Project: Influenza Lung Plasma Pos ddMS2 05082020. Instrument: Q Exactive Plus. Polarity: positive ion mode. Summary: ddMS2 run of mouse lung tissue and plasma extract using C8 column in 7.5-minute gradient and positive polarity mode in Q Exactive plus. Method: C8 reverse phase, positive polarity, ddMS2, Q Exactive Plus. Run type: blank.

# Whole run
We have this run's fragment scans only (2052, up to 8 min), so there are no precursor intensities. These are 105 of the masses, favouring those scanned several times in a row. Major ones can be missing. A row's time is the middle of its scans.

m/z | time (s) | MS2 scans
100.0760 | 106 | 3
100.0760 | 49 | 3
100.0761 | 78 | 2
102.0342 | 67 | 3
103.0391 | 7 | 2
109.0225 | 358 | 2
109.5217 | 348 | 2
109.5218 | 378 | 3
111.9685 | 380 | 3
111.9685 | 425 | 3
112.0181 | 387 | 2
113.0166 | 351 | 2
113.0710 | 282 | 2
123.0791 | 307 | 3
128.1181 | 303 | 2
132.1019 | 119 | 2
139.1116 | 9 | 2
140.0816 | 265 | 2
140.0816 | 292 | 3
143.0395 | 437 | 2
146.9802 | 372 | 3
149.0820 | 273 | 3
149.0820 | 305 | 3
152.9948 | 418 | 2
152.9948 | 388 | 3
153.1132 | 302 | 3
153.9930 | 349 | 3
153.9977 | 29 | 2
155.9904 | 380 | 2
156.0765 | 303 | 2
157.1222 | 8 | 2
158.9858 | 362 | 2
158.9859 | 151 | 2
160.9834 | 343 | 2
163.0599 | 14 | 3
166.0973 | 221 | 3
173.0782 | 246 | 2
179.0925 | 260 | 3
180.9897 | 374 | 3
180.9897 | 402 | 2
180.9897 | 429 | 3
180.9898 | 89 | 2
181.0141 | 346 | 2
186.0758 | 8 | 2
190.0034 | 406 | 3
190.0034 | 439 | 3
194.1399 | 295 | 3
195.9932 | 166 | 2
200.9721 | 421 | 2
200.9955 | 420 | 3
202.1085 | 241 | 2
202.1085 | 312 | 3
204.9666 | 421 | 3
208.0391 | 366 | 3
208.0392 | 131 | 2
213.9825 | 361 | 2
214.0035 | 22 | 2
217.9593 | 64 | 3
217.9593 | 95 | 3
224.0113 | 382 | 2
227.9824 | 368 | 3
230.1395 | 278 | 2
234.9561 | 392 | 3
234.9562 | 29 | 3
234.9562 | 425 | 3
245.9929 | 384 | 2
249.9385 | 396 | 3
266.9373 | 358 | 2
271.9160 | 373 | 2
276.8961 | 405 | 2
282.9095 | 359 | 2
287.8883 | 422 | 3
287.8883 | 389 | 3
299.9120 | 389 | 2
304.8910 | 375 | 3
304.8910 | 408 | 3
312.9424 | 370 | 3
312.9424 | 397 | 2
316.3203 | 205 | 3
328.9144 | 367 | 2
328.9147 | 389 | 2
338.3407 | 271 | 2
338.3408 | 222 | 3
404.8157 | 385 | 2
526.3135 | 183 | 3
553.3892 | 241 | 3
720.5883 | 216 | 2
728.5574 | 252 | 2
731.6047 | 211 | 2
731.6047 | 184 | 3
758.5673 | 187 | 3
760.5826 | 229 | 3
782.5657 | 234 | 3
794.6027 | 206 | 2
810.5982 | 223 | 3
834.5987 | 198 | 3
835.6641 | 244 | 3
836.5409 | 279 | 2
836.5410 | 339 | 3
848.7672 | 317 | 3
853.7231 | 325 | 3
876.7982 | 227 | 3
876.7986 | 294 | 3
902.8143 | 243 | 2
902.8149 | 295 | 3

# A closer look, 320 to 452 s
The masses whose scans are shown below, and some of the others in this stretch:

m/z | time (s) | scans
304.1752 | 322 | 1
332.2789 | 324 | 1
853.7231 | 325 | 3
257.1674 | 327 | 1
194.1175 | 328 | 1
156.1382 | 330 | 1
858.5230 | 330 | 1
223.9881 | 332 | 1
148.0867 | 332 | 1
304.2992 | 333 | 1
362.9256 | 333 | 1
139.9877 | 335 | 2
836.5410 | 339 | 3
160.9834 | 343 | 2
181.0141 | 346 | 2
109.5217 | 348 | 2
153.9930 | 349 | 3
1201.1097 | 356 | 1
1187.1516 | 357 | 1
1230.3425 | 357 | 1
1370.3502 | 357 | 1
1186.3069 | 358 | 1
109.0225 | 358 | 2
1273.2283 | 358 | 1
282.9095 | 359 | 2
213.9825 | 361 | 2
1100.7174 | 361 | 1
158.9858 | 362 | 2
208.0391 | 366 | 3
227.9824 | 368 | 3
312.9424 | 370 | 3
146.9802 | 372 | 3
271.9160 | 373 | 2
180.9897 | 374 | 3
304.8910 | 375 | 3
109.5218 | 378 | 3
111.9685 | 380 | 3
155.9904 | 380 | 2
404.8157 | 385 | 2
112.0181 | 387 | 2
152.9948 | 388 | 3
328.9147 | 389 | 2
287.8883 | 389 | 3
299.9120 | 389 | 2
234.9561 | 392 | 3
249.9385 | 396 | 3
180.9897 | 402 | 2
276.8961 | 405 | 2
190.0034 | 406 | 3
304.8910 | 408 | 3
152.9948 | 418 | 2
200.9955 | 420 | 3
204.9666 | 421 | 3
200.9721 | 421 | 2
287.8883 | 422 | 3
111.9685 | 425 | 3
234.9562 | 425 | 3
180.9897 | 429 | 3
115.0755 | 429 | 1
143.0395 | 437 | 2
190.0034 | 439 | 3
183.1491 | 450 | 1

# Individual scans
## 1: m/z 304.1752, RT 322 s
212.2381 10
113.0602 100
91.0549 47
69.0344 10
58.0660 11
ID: [M+NH4]+ of C14H22O6, probably C=C(C)C(=O)OCCOCCOCCOC(=O)C(=C)C.
Fragment ions: 69.0344 C4H5O+ (piece *C(=O)C(=C)C); 91.0549 C7H7+; 113.0602 C6H9O2+ (piece *CCOC(=O)C(=C)C)
Possible structures for C14H22O6 [M+NH4]+ (probability): C=C(C)C(=O)OCCOCCOCCOC(=O)C(=C)C 75%; none of these 25%

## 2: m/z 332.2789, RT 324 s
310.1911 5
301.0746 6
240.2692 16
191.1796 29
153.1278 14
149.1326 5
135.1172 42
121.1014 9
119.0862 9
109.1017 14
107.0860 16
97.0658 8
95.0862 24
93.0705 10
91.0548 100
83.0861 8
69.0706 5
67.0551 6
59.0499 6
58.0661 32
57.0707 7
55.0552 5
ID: Best ion formula, uncertain: C18H38NO4+. This spectrum alone may not be enough to confirm it.
Fragment ions: 55.0552 C4H7+; 57.0707 C4H9+; 59.0499 C3H7O+; 67.0551 C5H7+; 69.0706 C5H9+; 83.0861 C6H11+; 91.0548 C7H7+; 93.0705 C7H9+; 95.0862 C7H11+; 97.0658 C6H9O+; 107.0860 C8H11+; 109.1017 C8H13+; 119.0862 C9H11+; 121.1014 C9H13+; 135.1172 C10H15+; 149.1326 C11H17+; 153.1278 C10H17O+; 240.2692 C16H34N+ (loss of C2H4O4)

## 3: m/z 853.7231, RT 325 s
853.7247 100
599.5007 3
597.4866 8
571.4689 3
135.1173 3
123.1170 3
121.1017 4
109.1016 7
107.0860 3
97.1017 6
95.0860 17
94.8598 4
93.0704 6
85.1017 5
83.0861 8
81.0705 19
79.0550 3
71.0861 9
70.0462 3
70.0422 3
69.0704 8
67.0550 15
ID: Ion C53H98NaO6+, likely [M+Na]+ of C53H98O6; structure open.
Fragment ions: 67.0550 C5H7+; 69.0704 C5H9+; 71.0861 C5H11+; 79.0550 C6H7+; 81.0705 C6H9+; 83.0861 C6H11+; 85.1017 C6H13+; 93.0704 C7H9+; 95.0860 C7H11+; 97.1017 C7H13+; 107.0860 C8H11+; 109.1016 C8H13+; 121.1017 C9H13+; 123.1170 C9H15+; 135.1173 C10H15+; 597.4866 C37H66NaO4+; 853.7247 C53H98NaO6+ precursor

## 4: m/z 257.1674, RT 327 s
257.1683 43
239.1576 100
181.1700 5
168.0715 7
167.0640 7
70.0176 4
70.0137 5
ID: Best ion formula, uncertain: C13H25N2OS+.

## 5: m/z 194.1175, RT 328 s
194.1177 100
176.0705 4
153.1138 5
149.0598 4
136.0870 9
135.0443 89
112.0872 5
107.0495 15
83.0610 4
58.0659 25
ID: Ion C11H16NO2+, likely [M+H]+ of C11H15NO2; structure open. This scan alone may not settle the call.
Fragment ions: 58.0659 C3H8N+; 107.0495 C7H7O+ (loss of C4H9NO); 135.0443 C8H7O2+ (loss of C3H9N); 149.0598 C9H9O2+ (loss of C2H7N); 194.1177 C11H16NO2+ precursor

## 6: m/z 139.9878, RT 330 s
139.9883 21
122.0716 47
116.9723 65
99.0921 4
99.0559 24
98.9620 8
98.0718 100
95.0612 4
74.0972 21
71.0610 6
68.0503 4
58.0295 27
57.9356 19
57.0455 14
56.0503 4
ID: No confident formula. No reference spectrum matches.

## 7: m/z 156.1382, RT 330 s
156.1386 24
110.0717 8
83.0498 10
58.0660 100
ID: [M+H]+ of C9H17NO, probably Triacetonamine, CC1(C)CC(=O)CC(C)(C)N1.
Fragment ions: 58.0660 C3H8N+ (loss of C6H10O); 83.0498 C5H7O+ (loss of C4H11N); 156.1386 C9H18NO+ precursor
Possible structures for C9H17NO [M+H]+ (probability): Triacetonamine, CC1(C)CC(=O)CC(C)(C)N1 86%; none of these 14%

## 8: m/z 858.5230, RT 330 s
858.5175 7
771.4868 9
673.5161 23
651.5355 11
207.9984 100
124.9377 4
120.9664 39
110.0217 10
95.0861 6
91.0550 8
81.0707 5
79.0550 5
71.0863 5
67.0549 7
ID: Likely the lipid PS 40:6 (C46H78NO10P, [M+Na]+). Another ion of the same compound would help confirm this.
Fragment ions: 67.0549 C5H7+; 71.0863 C5H11+; 79.0550 C6H7+; 81.0707 C6H9+; 91.0550 C7H7+; 95.0861 C7H11+; 110.0217 C3H5NNaO2+; 207.9984 C3H8NNaO6P+

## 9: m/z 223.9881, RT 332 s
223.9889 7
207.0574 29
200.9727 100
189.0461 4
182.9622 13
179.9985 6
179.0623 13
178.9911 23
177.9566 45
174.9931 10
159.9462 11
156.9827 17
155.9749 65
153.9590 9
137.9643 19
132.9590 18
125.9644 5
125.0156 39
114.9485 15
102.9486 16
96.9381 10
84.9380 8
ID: Likely inorganic or metal-containing ion.

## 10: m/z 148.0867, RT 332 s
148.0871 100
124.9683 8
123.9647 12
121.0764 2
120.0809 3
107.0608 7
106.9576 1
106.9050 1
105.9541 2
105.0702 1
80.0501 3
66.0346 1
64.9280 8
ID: Composition C8H10N3+; not identified further.

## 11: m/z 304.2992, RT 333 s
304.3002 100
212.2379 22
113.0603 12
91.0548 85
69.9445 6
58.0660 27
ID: Tentatively Benzododecinium, CCCCCCCCCCCC[N+](C)(C)Cc1ccccc1 or a related isomer (C21H38N, [M]+). Class: Benzene and substituted derivatives.
Fragment ions: 58.0660 C3H8N+; 91.0548 C7H7+; 212.2379 C14H30N+ (loss of C7H8); 304.3002 C21H38N+ precursor

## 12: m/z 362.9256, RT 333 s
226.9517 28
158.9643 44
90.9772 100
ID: Likely salt cluster ion.

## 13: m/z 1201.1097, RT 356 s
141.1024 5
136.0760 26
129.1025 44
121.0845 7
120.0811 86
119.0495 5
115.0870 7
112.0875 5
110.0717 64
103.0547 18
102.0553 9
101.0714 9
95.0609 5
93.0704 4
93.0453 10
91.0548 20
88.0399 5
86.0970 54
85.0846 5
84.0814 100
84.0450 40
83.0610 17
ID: Low-mass fragments fit 136.0760 C8H10NO+, 120.0811 C8H10N+, 115.0870 C5H11N2O+, 110.0717 C5H8N3+, 103.0547 C8H7+, 102.0553 C4H8NO2+, 101.0714 C4H9N2O+, 95.0609 C5H7N2+, 93.0453 C5H5N2+, 91.0548 C7H7+, 86.0970 C5H12N+, 84.0814 C5H10N+, 84.0450 C4H6NO+, 83.0610 C4H7N2+. No confident formula. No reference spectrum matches.

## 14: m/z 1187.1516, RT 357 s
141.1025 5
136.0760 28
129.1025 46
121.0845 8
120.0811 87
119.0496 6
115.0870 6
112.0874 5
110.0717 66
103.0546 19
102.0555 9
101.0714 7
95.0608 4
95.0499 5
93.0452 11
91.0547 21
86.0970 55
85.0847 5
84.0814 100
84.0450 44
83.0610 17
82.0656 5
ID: Low-mass fragments fit 120.0811 C8H10N+, 115.0870 C5H11N2O+, 112.0874 C5H10N3+, 110.0717 C5H8N3+, 103.0546 C8H7+, 102.0555 C4H8NO2+, 101.0714 C4H9N2O+, 93.0452 C5H5N2+, 91.0547 C7H7+, 86.0970 C5H12N+, 84.0814 C5H10N+, 84.0450 C4H6NO+, 83.0610 C4H7N2+. No confident formula. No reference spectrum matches.

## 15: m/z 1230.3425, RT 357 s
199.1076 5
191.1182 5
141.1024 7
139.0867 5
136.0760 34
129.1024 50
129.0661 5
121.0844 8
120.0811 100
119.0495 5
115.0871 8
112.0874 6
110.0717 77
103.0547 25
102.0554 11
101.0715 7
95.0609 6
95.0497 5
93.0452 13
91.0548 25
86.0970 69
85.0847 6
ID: Low-mass fragments fit 120.0811 C8H10N+, 115.0871 C5H11N2O+, 112.0874 C5H10N3+, 110.0717 C5H8N3+, 103.0547 C8H7+, 102.0554 C4H8NO2+, 101.0715 C4H9N2O+, 95.0609 C5H7N2+, 95.0497 C6H7O+, 93.0452 C5H5N2+, 91.0548 C7H7+, 86.0970 C5H12N+. No confident formula. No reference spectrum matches.

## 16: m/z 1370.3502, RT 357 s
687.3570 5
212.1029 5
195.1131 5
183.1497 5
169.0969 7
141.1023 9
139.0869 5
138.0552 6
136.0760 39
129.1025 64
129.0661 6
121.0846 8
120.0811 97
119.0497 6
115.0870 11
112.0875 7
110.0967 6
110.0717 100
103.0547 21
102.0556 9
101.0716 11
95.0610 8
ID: Low-mass fragments fit 136.0760 C8H10NO+, 129.0661 C5H9N2O2+, 120.0811 C8H10N+, 115.0870 C5H11N2O+, 112.0875 C5H10N3+, 110.0967 C7H12N+, 110.0717 C5H8N3+, 103.0547 C8H7+, 102.0556 C4H8NO2+, 101.0716 C4H9N2O+, 95.0610 C5H7N2+. No confident formula. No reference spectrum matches.

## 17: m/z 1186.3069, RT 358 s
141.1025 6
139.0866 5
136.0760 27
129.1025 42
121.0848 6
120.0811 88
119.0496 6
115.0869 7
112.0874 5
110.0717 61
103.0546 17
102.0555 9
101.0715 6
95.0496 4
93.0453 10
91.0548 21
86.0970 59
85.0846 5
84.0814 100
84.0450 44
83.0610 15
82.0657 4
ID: Low-mass fragments fit 136.0760 C8H10NO+, 120.0811 C8H10N+, 115.0869 C5H11N2O+, 112.0874 C5H10N3+, 110.0717 C5H8N3+, 103.0546 C8H7+, 102.0555 C4H8NO2+, 101.0715 C4H9N2O+, 93.0453 C5H5N2+, 91.0548 C7H7+, 86.0970 C5H12N+, 84.0814 C5H10N+, 84.0450 C4H6NO+, 83.0610 C4H7N2+. No confident formula. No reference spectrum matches.

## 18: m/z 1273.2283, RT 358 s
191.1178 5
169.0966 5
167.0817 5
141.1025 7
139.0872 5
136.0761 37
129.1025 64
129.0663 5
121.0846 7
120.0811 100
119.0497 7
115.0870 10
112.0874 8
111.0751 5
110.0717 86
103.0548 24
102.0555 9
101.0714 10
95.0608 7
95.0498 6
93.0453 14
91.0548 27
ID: Low-mass fragments fit 136.0761 C8H10NO+, 129.1025 C6H13N2O+, 120.0811 C8H10N+, 115.0870 C5H11N2O+, 112.0874 C5H10N3+, 110.0717 C5H8N3+, 103.0548 C8H7+, 102.0555 C4H8NO2+, 101.0714 C4H9N2O+, 95.0608 C5H7N2+, 95.0498 C6H7O+, 93.0453 C5H5N2+, 91.0548 C7H7+. No confident formula. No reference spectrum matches.

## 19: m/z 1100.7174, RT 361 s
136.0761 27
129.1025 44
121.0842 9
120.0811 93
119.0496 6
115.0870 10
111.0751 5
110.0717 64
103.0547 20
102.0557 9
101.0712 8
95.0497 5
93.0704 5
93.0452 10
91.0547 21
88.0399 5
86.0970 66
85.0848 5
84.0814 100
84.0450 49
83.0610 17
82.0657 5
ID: Low-mass fragments fit 136.0761 C8H10NO+, 120.0811 C8H10N+, 115.0870 C5H11N2O+, 110.0717 C5H8N3+, 103.0547 C8H7+, 102.0557 C4H8NO2+, 101.0712 C4H9N2O+, 93.0704 C7H9+, 93.0452 C5H5N2+, 91.0547 C7H7+, 88.0399 C3H6NO2+, 86.0970 C5H12N+, 84.0814 C5H10N+, 84.0450 C4H6NO+, 83.0610 C4H7N2+, 82.0657 C5H8N+. No confident formula. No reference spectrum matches.

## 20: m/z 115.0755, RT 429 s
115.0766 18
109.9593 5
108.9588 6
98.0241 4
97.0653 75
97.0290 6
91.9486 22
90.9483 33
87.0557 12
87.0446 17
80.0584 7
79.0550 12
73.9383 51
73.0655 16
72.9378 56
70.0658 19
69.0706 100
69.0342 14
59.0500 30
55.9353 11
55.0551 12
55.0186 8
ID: Precursor loses H2O to 97.0653, C2H4 to 87.0446, C2H2O to 73.0655, CH2O2 to 69.0706. Low-mass fragments fit 97.0653 C6H9O+, 87.0557 C3H7N2O+, 87.0446 C4H7O2+, 73.0655 C4H9O+, 70.0658 C4H8N+, 69.0706 C5H9+, 69.0342 C4H5O+, 59.0500 C3H7O+, 55.0551 C4H7+, 55.0186 C3H3O+. No confident formula. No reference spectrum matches.

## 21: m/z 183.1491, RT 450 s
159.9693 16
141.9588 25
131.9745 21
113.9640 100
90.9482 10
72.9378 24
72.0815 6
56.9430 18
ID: Likely inorganic or metal-containing ion.

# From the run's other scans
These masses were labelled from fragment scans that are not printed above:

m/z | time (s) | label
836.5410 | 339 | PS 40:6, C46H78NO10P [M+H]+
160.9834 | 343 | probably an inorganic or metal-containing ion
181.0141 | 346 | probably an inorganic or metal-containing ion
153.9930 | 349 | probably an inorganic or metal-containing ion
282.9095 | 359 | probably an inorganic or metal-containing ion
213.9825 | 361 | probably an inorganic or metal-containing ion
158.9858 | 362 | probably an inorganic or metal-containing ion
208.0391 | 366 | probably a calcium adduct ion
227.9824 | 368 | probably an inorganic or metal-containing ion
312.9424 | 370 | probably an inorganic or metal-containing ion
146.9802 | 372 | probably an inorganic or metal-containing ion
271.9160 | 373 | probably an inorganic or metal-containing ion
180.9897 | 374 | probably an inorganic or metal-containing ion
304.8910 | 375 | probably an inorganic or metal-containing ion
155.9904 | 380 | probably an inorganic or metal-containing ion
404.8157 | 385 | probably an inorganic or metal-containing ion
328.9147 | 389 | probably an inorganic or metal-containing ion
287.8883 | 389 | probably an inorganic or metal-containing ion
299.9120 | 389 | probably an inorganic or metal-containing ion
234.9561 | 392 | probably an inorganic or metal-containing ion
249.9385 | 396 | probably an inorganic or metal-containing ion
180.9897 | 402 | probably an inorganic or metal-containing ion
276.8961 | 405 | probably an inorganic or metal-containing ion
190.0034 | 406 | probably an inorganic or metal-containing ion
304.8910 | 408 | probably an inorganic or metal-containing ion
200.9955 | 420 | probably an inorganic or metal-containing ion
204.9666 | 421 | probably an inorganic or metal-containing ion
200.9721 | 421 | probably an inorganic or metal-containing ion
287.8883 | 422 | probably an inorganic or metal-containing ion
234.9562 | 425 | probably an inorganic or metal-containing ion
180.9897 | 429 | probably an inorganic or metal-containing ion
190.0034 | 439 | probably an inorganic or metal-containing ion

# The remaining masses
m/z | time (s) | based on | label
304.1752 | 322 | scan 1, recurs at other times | likely C=C(C)C(=O)OCCOCCOCCOC(=O)C(=C)C, C14H22O6 [M+NH4]+, usually a lab contaminant (perhaps background, or a peak's tail)
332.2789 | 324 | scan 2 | tentatively C18H38NO4+
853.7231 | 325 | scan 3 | probably C53H98O6 [M+Na]+
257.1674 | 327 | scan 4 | tentatively C13H25N2OS+
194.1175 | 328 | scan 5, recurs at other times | probably C11H15NO2 [M+H]+ (perhaps background, or a peak's tail)
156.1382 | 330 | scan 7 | likely Triacetonamine, C9H17NO [M+H]+, usually a lab contaminant
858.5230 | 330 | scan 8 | likely PS 40:6, C46H78NO10P [M+Na]+
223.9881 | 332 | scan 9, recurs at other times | probably an inorganic or metal-containing ion (perhaps background, or a peak's tail)
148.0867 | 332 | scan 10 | probably C8H10N3+
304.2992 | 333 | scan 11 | tentatively Benzododecinium or an isomer, C21H38N [M]+, usually a lab contaminant
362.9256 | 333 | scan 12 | probably a salt cluster ion
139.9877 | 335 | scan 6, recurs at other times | no label (perhaps background, or a peak's tail)
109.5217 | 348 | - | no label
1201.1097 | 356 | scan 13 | no label
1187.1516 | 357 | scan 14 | no label
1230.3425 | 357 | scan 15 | no label
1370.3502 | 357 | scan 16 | no label
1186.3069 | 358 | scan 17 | no label
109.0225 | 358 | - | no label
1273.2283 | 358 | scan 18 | no label
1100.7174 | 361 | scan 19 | no label
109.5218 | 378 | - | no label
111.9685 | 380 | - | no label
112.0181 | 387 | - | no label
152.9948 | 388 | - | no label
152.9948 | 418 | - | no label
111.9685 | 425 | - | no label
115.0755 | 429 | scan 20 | no label
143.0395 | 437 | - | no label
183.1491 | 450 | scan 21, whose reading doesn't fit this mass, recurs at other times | no label (perhaps background, or a peak's tail)